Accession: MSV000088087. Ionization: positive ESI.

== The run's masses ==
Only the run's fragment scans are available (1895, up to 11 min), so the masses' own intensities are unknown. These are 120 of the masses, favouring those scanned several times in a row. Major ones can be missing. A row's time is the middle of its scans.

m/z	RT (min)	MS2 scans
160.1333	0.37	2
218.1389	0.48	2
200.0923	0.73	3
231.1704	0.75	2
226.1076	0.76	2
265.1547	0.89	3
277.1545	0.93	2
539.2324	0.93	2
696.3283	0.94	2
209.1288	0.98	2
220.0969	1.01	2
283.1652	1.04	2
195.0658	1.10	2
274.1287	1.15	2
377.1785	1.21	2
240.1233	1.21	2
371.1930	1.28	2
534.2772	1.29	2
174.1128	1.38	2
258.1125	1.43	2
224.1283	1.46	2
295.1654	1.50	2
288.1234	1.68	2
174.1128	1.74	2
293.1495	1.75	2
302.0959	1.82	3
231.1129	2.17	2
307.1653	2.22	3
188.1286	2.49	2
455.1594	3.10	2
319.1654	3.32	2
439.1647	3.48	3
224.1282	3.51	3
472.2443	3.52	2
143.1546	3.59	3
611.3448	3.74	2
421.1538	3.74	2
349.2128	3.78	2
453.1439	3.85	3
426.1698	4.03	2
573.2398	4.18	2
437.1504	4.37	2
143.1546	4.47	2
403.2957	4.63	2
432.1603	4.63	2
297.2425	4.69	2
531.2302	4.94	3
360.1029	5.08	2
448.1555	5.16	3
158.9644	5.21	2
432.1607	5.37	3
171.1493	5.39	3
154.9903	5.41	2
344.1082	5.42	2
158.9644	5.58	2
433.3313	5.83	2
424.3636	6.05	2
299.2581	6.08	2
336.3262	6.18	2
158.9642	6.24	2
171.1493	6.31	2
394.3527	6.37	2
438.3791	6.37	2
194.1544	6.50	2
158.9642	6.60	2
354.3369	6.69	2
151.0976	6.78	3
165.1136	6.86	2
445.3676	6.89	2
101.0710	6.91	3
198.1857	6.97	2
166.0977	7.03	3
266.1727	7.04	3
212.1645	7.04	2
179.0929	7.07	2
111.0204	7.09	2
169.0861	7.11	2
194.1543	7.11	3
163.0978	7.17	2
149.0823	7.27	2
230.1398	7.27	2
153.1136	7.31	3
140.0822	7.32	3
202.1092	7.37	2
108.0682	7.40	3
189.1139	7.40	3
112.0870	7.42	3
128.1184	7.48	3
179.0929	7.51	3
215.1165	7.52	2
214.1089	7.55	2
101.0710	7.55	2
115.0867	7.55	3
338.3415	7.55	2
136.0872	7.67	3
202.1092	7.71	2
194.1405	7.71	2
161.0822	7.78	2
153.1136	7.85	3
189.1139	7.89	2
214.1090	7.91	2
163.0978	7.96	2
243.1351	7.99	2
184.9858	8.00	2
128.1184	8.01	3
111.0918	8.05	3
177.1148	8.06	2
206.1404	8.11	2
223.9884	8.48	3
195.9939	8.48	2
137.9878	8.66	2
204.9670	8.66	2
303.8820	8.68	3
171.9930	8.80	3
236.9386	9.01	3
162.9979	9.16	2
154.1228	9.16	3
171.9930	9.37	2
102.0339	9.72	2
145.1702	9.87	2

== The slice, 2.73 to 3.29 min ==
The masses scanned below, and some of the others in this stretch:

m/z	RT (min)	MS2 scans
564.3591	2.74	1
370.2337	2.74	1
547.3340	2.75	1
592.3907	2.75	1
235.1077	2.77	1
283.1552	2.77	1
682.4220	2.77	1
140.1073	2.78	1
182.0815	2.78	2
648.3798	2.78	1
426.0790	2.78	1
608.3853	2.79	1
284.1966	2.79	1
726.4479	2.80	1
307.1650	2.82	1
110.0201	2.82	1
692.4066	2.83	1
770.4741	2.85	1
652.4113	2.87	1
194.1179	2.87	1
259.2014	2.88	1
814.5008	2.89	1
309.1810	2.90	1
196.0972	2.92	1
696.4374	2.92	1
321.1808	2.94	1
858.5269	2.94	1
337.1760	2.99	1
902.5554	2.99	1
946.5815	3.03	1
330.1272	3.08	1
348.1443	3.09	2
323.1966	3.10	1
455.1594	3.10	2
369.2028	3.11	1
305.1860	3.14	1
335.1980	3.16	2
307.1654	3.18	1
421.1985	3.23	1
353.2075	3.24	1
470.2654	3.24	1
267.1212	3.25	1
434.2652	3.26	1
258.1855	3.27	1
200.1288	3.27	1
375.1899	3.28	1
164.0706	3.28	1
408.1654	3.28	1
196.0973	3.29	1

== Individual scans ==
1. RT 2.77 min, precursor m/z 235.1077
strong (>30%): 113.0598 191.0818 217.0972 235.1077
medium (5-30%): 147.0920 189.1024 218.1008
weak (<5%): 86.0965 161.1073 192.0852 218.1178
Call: Tentatively 4-(2-hydroxyethyl)-6,7-dimethyl-1H-quinoxaline-2,3-dione, Cc1cc2[nH]c(=O)c(=O)n(CCO)c2cc1C (C12H14N2O3, [M+H]+). Confidence 0.53.
Chance of each structure for C12H14N2O3 [M+H]+: 4-(2-hydroxyethyl)-6,7-dimethyl-1H-quinoxaline-2,3-dione, Cc1cc2[nH]c(=O)c(=O)n(CCO)c2cc1C 0.53; none of these 0.47
Peak assignments: m/z 113.0598 C6H9O2+ (C6H6N2O lost); m/z 147.0920 C9H11N2+ (C3H4O3 lost); m/z 161.1073 C10H13N2+ (C2H2O3 lost); m/z 189.1024 C11H13N2O+ (CH2O2 lost); m/z 191.0818 C10H11N2O2+ (C2H4O lost); m/z 217.0972 C12H13N2O2+ (H2O lost); m/z 235.1077 precursor

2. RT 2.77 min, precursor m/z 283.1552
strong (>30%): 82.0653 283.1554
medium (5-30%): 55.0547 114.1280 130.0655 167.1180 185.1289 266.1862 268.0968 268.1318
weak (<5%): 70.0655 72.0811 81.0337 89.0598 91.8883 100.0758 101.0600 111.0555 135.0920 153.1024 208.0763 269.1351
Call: Fragments with one fitting formula: 167.1180 C9H15N2O+, 130.0655 C9H8N+, 114.1280 C7H16N+, 111.0555 C5H7N2O+, 101.0600 C5H9O2+, 100.0758 C5H10NO+, 89.0598 C4H9O2+, 82.0653 C5H8N+, 81.0337 C5H5O+, 72.0811 C4H10N+, 55.0547 C4H7+. Possible markers: 130.0655 (indole methylene).

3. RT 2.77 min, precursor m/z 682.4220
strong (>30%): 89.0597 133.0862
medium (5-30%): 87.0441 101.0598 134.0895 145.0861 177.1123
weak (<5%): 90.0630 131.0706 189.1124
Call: C29H64NO16+; most likely C29H60O16 as [M+NH4]+. No structure assigned. Confidence 0.79.
Chance of each structure for C29H60O16 [M+NH4]+: OCCOCCOCCOCCOCCOCCOCCOCC(O)COCCOCCOCCOCCOCCOCCO (in silico) 0.09; COC(O)COCCOCCOCCOCCOCCOCCOCCOCCOCCOCCOCCOCCOCCO 0.05; OCCOCCOCCOCCOCCOCCOCC(O)CC(O)COCCOCCOCCOCCOCCOCCO (in silico) 0.03; none of these 0.83
Peak assignments: m/z 87.0441 C4H7O2+; m/z 89.0597 C4H9O2+; m/z 101.0598 C5H9O2+; m/z 133.0862 C6H13O3+; m/z 145.0861 C7H13O3+; m/z 177.1123 C8H17O4+

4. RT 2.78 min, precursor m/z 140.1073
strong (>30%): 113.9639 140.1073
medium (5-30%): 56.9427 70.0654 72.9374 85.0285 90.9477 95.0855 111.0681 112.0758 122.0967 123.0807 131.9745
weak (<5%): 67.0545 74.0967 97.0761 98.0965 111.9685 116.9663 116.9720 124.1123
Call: Best ion formula, uncertain: C8H14NO+. The call may need more than this one scan.

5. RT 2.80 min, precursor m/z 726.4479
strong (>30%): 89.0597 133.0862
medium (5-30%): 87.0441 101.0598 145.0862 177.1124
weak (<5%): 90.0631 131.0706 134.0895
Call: C31H68NO17+; most likely C31H64O17 as [M+NH4]+. No structure assigned. Confidence 0.81.
Chance of each structure for C31H64O17 [M+NH4]+: OCCOCCOCCOCCOCCOCCOCCOCC(O)COCCOCCOCCOCCOCCOCCOCCO (in silico) 0.07; OCCOCCOCCOCCOCCOCCOCCOCCOCC(O)COCCOCCOCCOCCOCCOCCO (in silico) 0.03; none of these 0.90
Peak assignments: m/z 87.0441 C4H7O2+; m/z 89.0597 C4H9O2+; m/z 101.0598 C5H9O2+; m/z 133.0862 C6H13O3+; m/z 145.0862 C7H13O3+; m/z 177.1124 C8H17O4+

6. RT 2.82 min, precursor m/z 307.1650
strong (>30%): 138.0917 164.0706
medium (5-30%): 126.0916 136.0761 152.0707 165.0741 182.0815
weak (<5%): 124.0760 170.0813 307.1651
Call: Ion formula C16H23N2O4+; adduct and structure open. Confidence 0.99.
Peak assignments: m/z 126.0916 C7H12NO+ (C9H11NO3 lost); m/z 136.0761 C8H10NO+ (C8H13NO3 lost); m/z 138.0917 C8H12NO+ (C8H11NO3 lost); m/z 152.0707 C8H10NO2+ (C8H13NO2 lost); m/z 164.0706 C9H10NO2+ (C7H13NO2 lost); m/z 170.0813 C8H12NO3+ (C8H11NO lost); m/z 182.0815 C9H12NO3+ (C7H11NO lost); m/z 307.1651 precursor

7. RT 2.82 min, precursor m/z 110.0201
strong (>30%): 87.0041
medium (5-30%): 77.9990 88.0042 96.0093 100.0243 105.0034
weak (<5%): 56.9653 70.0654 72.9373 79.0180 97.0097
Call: Reads as inorganic or metal-containing ion. A better scan would help confirm this. Confidence 0.89.

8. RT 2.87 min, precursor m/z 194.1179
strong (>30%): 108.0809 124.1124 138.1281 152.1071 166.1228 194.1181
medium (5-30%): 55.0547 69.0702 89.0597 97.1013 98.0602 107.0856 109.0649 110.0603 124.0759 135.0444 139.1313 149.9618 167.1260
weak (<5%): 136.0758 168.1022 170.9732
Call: Best ion formula, uncertain: C11H16NO2+. A better scan would help confirm this. Confidence 0.90.
Peak assignments: m/z 55.0547 C4H7+ (C7H9NO2 lost); m/z 69.0702 C5H9+ (C6H7NO2 lost); m/z 97.1013 C7H13+ (C4H3NO2 lost); m/z 98.0602 C5H8NO+ (C6H8O lost); m/z 107.0856 C8H11+ (C3H5NO2 lost); m/z 108.0809 C7H10N+ (C4H6O2 lost); m/z 109.0649 C7H9O+ (C4H7NO lost); m/z 110.0603 C6H8NO+ (C5H8O lost); m/z 124.0759 C7H10NO+ (C4H6O lost); m/z 124.1124 C8H14N+ (C3H2O2 lost); m/z 135.0444 C8H7O2+ (C3H9N lost); m/z 136.0758 C8H10NO+ (C3H6O lost); m/z 138.1281 C9H16N+ (C2O2 lost); m/z 152.1071 C9H14NO+ (C2H2O lost); m/z 166.1228 C10H16NO+ (CO lost); m/z 168.1022 C9H14NO2+ (C2H2 lost); m/z 194.1181 precursor

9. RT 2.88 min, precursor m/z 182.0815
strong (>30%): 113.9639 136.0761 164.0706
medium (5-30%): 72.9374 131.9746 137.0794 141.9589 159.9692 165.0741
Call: C9H12NO3+; most likely C9H11NO3 as [M+H]+. No structure assigned. Confidence 0.90.
Peak assignments: m/z 136.0761 C8H10NO+ (CH2O2 lost); m/z 164.0706 C9H10NO2+ (H2O lost)

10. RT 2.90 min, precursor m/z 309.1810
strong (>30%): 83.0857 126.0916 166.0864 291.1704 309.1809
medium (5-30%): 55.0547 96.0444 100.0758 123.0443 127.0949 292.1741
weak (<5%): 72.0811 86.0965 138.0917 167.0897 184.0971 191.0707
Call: Ion formula C16H25N2O4+; adduct and structure open. A better scan would help confirm this. Confidence 0.95.
Peak assignments: m/z 55.0547 C4H7+; m/z 83.0857 C6H11+; m/z 96.0444 C5H6NO+; m/z 100.0758 C5H10NO+; m/z 123.0443 C7H7O2+ (C9H18N2O2 lost); m/z 126.0916 C7H12NO+ (C9H13NO3 lost); m/z 138.0917 C8H12NO+ (C8H13NO3 lost); m/z 166.0864 C9H12NO2+ (C7H13NO2 lost); m/z 291.1704 C16H23N2O3+ (H2O lost); m/z 309.1809 precursor

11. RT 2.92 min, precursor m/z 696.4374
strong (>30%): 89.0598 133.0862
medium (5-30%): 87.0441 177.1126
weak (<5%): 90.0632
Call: Likely HO-PEG15-OH, OCCOCCOCCOCCOCCOCCOCCOCCOCCOCCOCCOCCOCCOCCOCCO (C30H62O16, [M+NH4]+). Confidence 0.88. Class: Organooxygen compounds.
Chance of each structure for C30H62O16 [M+NH4]+: HO-PEG15-OH, OCCOCCOCCOCCOCCOCCOCCOCCOCCOCCOCCOCCOCCOCCOCCO 0.88; none of these 0.12
Peak assignments: m/z 87.0441 C4H7O2+; m/z 89.0598 C4H9O2+ (piece *CCOCCO); m/z 133.0862 C6H13O3+ (piece *CCOCCOCCO); m/z 177.1126 C8H17O4+ (piece *CCOCCOCCOCCO)

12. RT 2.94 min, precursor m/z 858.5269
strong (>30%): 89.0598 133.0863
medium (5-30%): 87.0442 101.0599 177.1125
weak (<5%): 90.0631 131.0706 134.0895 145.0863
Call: Best ion formula, uncertain: C37H80NO20+. Confidence 0.69.
Peak assignments: m/z 87.0442 C4H7O2+; m/z 89.0598 C4H9O2+; m/z 101.0599 C5H9O2+; m/z 131.0706 C6H11O3+; m/z 133.0863 C6H13O3+; m/z 177.1125 C8H17O4+

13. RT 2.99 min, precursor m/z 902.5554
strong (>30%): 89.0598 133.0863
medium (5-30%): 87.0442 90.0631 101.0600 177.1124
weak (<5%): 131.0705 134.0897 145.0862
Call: Best ion formula, uncertain: C39H84NO21+. Confidence 0.61.
Peak assignments: m/z 87.0442 C4H7O2+; m/z 89.0598 C4H9O2+; m/z 101.0600 C5H9O2+; m/z 131.0705 C6H11O3+; m/z 133.0863 C6H13O3+; m/z 145.0862 C7H13O3+; m/z 177.1124 C8H17O4+

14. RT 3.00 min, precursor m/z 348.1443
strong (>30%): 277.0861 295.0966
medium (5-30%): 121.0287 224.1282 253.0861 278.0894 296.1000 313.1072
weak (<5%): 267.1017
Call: C18H22NO6+; most likely C18H18O6 as [M+NH4]+. No structure assigned. Confidence 0.98.
Chance of each structure for C18H18O6 [M+NH4]+: O=C(O)CCc1ccc(Oc2cc(CCC(=O)O)ccc2O)cc1 0.09; O=C(O)CCc1ccc(O)c(-c2cc(CCC(=O)O)ccc2O)c1 0.08; O=C(O)CC(c1cccc(O)c1)C(CC(=O)O)c1cccc(O)c1 (in silico) 0.03; none of these 0.80
Peak assignments: m/z 121.0287 C7H5O2+; m/z 224.1282 C12H18NO3+ (C6H4O3 lost); m/z 253.0861 C16H13O3+; m/z 267.1017 C17H15O3+; m/z 277.0861 C18H13O3+; m/z 295.0966 C18H15O4+ (2 H2O + NH3 lost); m/z 313.1072 C18H17O5+ (H2O + NH3 lost)

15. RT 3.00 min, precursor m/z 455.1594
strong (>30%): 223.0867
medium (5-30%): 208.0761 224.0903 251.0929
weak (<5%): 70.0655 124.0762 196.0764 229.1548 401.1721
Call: C22H24ClN6O3+; most likely C22H23ClN6O3 as [M+H]+. No structure assigned. Confidence 0.97.
Peak assignments: m/z 70.0655 C4H8N+; m/z 196.0764 C13H10NO+; m/z 208.0761 C14H10NO+; m/z 223.0867 C14H11N2O+; m/z 251.0929 C14H11N4O+

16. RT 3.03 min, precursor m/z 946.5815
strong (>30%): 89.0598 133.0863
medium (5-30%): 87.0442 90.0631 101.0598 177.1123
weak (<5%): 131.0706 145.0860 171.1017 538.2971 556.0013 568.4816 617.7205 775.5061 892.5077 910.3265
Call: C41H88NO22+; most likely C41H84O22 as [M+NH4]+. No structure assigned. Confidence 0.72.
Peak assignments: m/z 87.0442 C4H7O2+; m/z 89.0598 C4H9O2+; m/z 101.0598 C5H9O2+; m/z 131.0706 C6H11O3+; m/z 133.0863 C6H13O3+; m/z 171.1017 C9H15O3+; m/z 177.1123 C8H17O4+

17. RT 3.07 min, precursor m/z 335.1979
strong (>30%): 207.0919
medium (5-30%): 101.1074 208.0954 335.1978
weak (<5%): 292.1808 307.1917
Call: C19H23N6+; most likely C19H22N6 as [M+H]+. No structure assigned. Confidence 0.98.
Chance of each structure for C19H22N6 [M+H]+: CCCCC(N)=NCc1ccc(-c2ccccc2-c2nn[nH]n2)cc1 0.29; CN1CCN(Cc2ccc(-c3ccccc3-c3nn[nH]n3)cc2)CC1 0.17; none of these 0.54
Peak assignments: m/z 101.1074 C5H13N2+; m/z 207.0919 C14H11N2+ (C5H12N4 lost); m/z 335.1978 precursor

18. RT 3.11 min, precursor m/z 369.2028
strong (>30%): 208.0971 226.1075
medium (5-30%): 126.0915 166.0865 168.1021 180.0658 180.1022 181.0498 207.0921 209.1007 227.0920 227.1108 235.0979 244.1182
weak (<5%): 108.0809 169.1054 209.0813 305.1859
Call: Fragments with one fitting formula: 168.1021 C9H14NO2+, 166.0865 C9H12NO2+, 126.0915 C7H12NO+. Ranked ion formulas (unconfirmed): C18H29N2O6+, score 0.16.

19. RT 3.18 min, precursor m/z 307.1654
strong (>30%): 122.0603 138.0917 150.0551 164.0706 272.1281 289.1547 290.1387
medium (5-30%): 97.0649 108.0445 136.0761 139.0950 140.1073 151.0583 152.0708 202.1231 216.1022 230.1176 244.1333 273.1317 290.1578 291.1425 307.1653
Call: Ion formula C16H23N2O4+; adduct and structure open. Confidence 0.98.
Peak assignments: m/z 97.0649 C6H9O+; m/z 108.0445 C6H6NO+ (C10H17NO3 lost); m/z 122.0603 C7H8NO+ (C9H15NO3 lost); m/z 136.0761 C8H10NO+ (C8H13NO3 lost); m/z 138.0917 C8H12NO+ (C8H11NO3 lost); m/z 140.1073 C8H14NO+ (C8H9NO3 lost); m/z 150.0551 C8H8NO2+ (C8H15NO2 lost); m/z 152.0708 C8H10NO2+ (C8H13NO2 lost); m/z 164.0706 C9H10NO2+ (C7H13NO2 lost); m/z 202.1231 C13H16NO+ (C3H7NO3 lost); m/z 216.1022 C13H14NO2+ (C3H9NO2 lost); m/z 230.1176 C14H16NO2+ (C2H7NO2 lost); m/z 244.1333 C15H18NO2+ (CH5NO2 lost); m/z 272.1281 C16H18NO3+ (H2O + NH3 lost); m/z 289.1547 C16H21N2O3+ (H2O lost); m/z 290.1387 C16H20NO4+ (NH3 lost); m/z 307.1653 precursor

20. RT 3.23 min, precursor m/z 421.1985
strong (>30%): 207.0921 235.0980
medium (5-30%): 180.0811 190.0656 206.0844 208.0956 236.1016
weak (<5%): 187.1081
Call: C22H25N6O3+; most likely C22H24N6O3 as [M+H]+. No structure assigned. Confidence 0.73.
Peak assignments: m/z 180.0811 C13H10N+; m/z 190.0656 C14H8N+; m/z 207.0921 C14H11N2+; m/z 235.0980 C14H11N4+ (C8H14N2O3 lost)

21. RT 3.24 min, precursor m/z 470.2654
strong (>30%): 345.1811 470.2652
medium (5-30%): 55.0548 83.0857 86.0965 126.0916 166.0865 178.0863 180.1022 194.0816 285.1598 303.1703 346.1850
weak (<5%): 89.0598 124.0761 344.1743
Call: Best ion formula, uncertain: C26H36N3O5+. May be an in-source fragment. Confidence 0.86.
Peak assignments: m/z 55.0548 C4H7+; m/z 83.0857 C6H11+; m/z 86.0965 C5H12N+; m/z 124.0761 C7H10NO+; m/z 126.0916 C7H12NO+; m/z 166.0865 C9H12NO2+; m/z 178.0863 C10H12NO2+; m/z 180.1022 C10H14NO2+; m/z 194.0816 C10H12NO3+; m/z 285.1598 C17H21N2O2+ (C9H15NO3 lost); m/z 303.1703 C17H23N2O3+ (C9H13NO2 lost); m/z 345.1811 C19H25N2O4+ (C7H11NO lost); m/z 470.2652 precursor

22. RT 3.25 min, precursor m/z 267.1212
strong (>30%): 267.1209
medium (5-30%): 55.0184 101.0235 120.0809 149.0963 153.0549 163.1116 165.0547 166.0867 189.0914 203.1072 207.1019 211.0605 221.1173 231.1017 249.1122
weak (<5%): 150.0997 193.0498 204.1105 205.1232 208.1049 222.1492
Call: Fragments with one fitting formula: 163.1116 C11H15O+, 153.0549 C8H9O3+, 149.0963 C10H13O+, 120.0809 C8H10N+, 101.0235 C4H5O3+, 55.0184 C3H3O+. Possible markers: 120.0809 (phenylalanine immonium).

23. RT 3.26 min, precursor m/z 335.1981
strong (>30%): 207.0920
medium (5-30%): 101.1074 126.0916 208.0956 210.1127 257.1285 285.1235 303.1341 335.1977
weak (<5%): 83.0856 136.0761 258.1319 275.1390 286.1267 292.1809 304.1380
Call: C19H23N6+; most likely C19H22N6 as [M+H]+. No structure assigned. A better scan would help confirm this. Confidence 0.92.
Chance of each structure for C19H22N6 [M+H]+: CCCCC(N)=NCc1ccc(-c2ccccc2-c2nn[nH]n2)cc1 0.26; CN1CCN(Cc2ccc(-c3ccccc3-c3nn[nH]n3)cc2)CC1 0.15; none of these 0.59
Peak assignments: m/z 101.1074 C5H13N2+; m/z 207.0920 C14H11N2+ (C5H12N4 lost); m/z 335.1977 precursor

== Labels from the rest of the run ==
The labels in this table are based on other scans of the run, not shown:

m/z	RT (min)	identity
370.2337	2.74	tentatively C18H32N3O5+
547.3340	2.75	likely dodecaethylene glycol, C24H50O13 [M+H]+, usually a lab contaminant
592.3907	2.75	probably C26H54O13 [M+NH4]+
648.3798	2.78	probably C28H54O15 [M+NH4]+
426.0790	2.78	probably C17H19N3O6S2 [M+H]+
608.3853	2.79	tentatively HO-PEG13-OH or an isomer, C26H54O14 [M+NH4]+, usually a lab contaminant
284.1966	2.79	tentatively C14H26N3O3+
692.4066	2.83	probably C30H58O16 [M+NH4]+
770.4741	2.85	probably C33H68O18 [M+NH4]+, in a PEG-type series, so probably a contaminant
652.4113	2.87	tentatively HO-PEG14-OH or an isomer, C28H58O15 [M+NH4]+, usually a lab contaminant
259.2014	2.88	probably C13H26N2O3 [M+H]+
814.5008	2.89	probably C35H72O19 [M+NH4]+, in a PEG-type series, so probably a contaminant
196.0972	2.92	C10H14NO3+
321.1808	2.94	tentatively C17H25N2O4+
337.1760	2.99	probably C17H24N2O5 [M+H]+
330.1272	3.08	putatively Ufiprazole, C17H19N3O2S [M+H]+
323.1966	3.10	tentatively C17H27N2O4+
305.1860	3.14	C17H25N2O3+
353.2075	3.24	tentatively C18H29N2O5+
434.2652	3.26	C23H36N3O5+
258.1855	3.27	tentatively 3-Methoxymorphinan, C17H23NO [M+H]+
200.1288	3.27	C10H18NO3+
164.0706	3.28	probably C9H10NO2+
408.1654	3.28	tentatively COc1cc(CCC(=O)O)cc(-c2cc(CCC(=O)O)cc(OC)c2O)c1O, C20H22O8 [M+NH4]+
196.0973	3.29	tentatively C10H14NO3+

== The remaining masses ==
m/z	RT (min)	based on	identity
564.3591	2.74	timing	probably [M+NH4]+ of the molecule that gives 547.3340 (likely dodecaethylene glycol), usually a lab contaminant
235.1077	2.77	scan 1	tentatively 4-(2-hydroxyethyl)-6,7-dimethyl-1H-quinoxaline-2,3-dione, C12H14N2O3 [M+H]+
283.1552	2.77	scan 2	unlabelled
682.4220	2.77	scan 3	probably C29H60O16 [M+NH4]+, in a PEG-type series, so probably a contaminant
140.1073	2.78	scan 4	tentatively C8H14NO+
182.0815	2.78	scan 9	probably C9H11NO3 [M+H]+
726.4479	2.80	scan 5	probably C31H64O17 [M+NH4]+, in a PEG-type series, so probably a contaminant
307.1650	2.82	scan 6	C16H23N2O4+
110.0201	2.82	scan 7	probably an inorganic or metal-containing ion
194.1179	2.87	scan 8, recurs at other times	tentatively C11H16NO2+ (perhaps background, or a peak's tail)
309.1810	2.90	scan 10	probably C16H25N2O4+
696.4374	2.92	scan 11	likely HO-PEG15-OH, C30H62O16 [M+NH4]+, usually a lab contaminant
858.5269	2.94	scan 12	tentatively C37H80NO20+, in a PEG-type series, so probably a contaminant
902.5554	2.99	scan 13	tentatively C39H84NO21+, in a PEG-type series, so probably a contaminant
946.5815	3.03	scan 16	probably C41H84O22 [M+NH4]+, in a PEG-type series, so probably a contaminant
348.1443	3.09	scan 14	probably C18H18O6 [M+NH4]+
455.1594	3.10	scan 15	probably C22H23ClN6O3 [M+H]+
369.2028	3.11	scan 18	unlabelled
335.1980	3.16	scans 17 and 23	probably C19H22N6 [M+H]+
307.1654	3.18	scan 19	C16H23N2O4+
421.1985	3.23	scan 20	probably C22H24N6O3 [M+H]+
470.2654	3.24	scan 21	tentatively C26H36N3O5+
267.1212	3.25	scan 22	unlabelled
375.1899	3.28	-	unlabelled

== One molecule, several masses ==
- At 2.75 min, 2 masses probably come from one molecule, likely dodecaethylene glycol (C24H50O13), usually a lab contaminant: 547.3340 [M+H]+ and 564.3591 [M+NH4]+.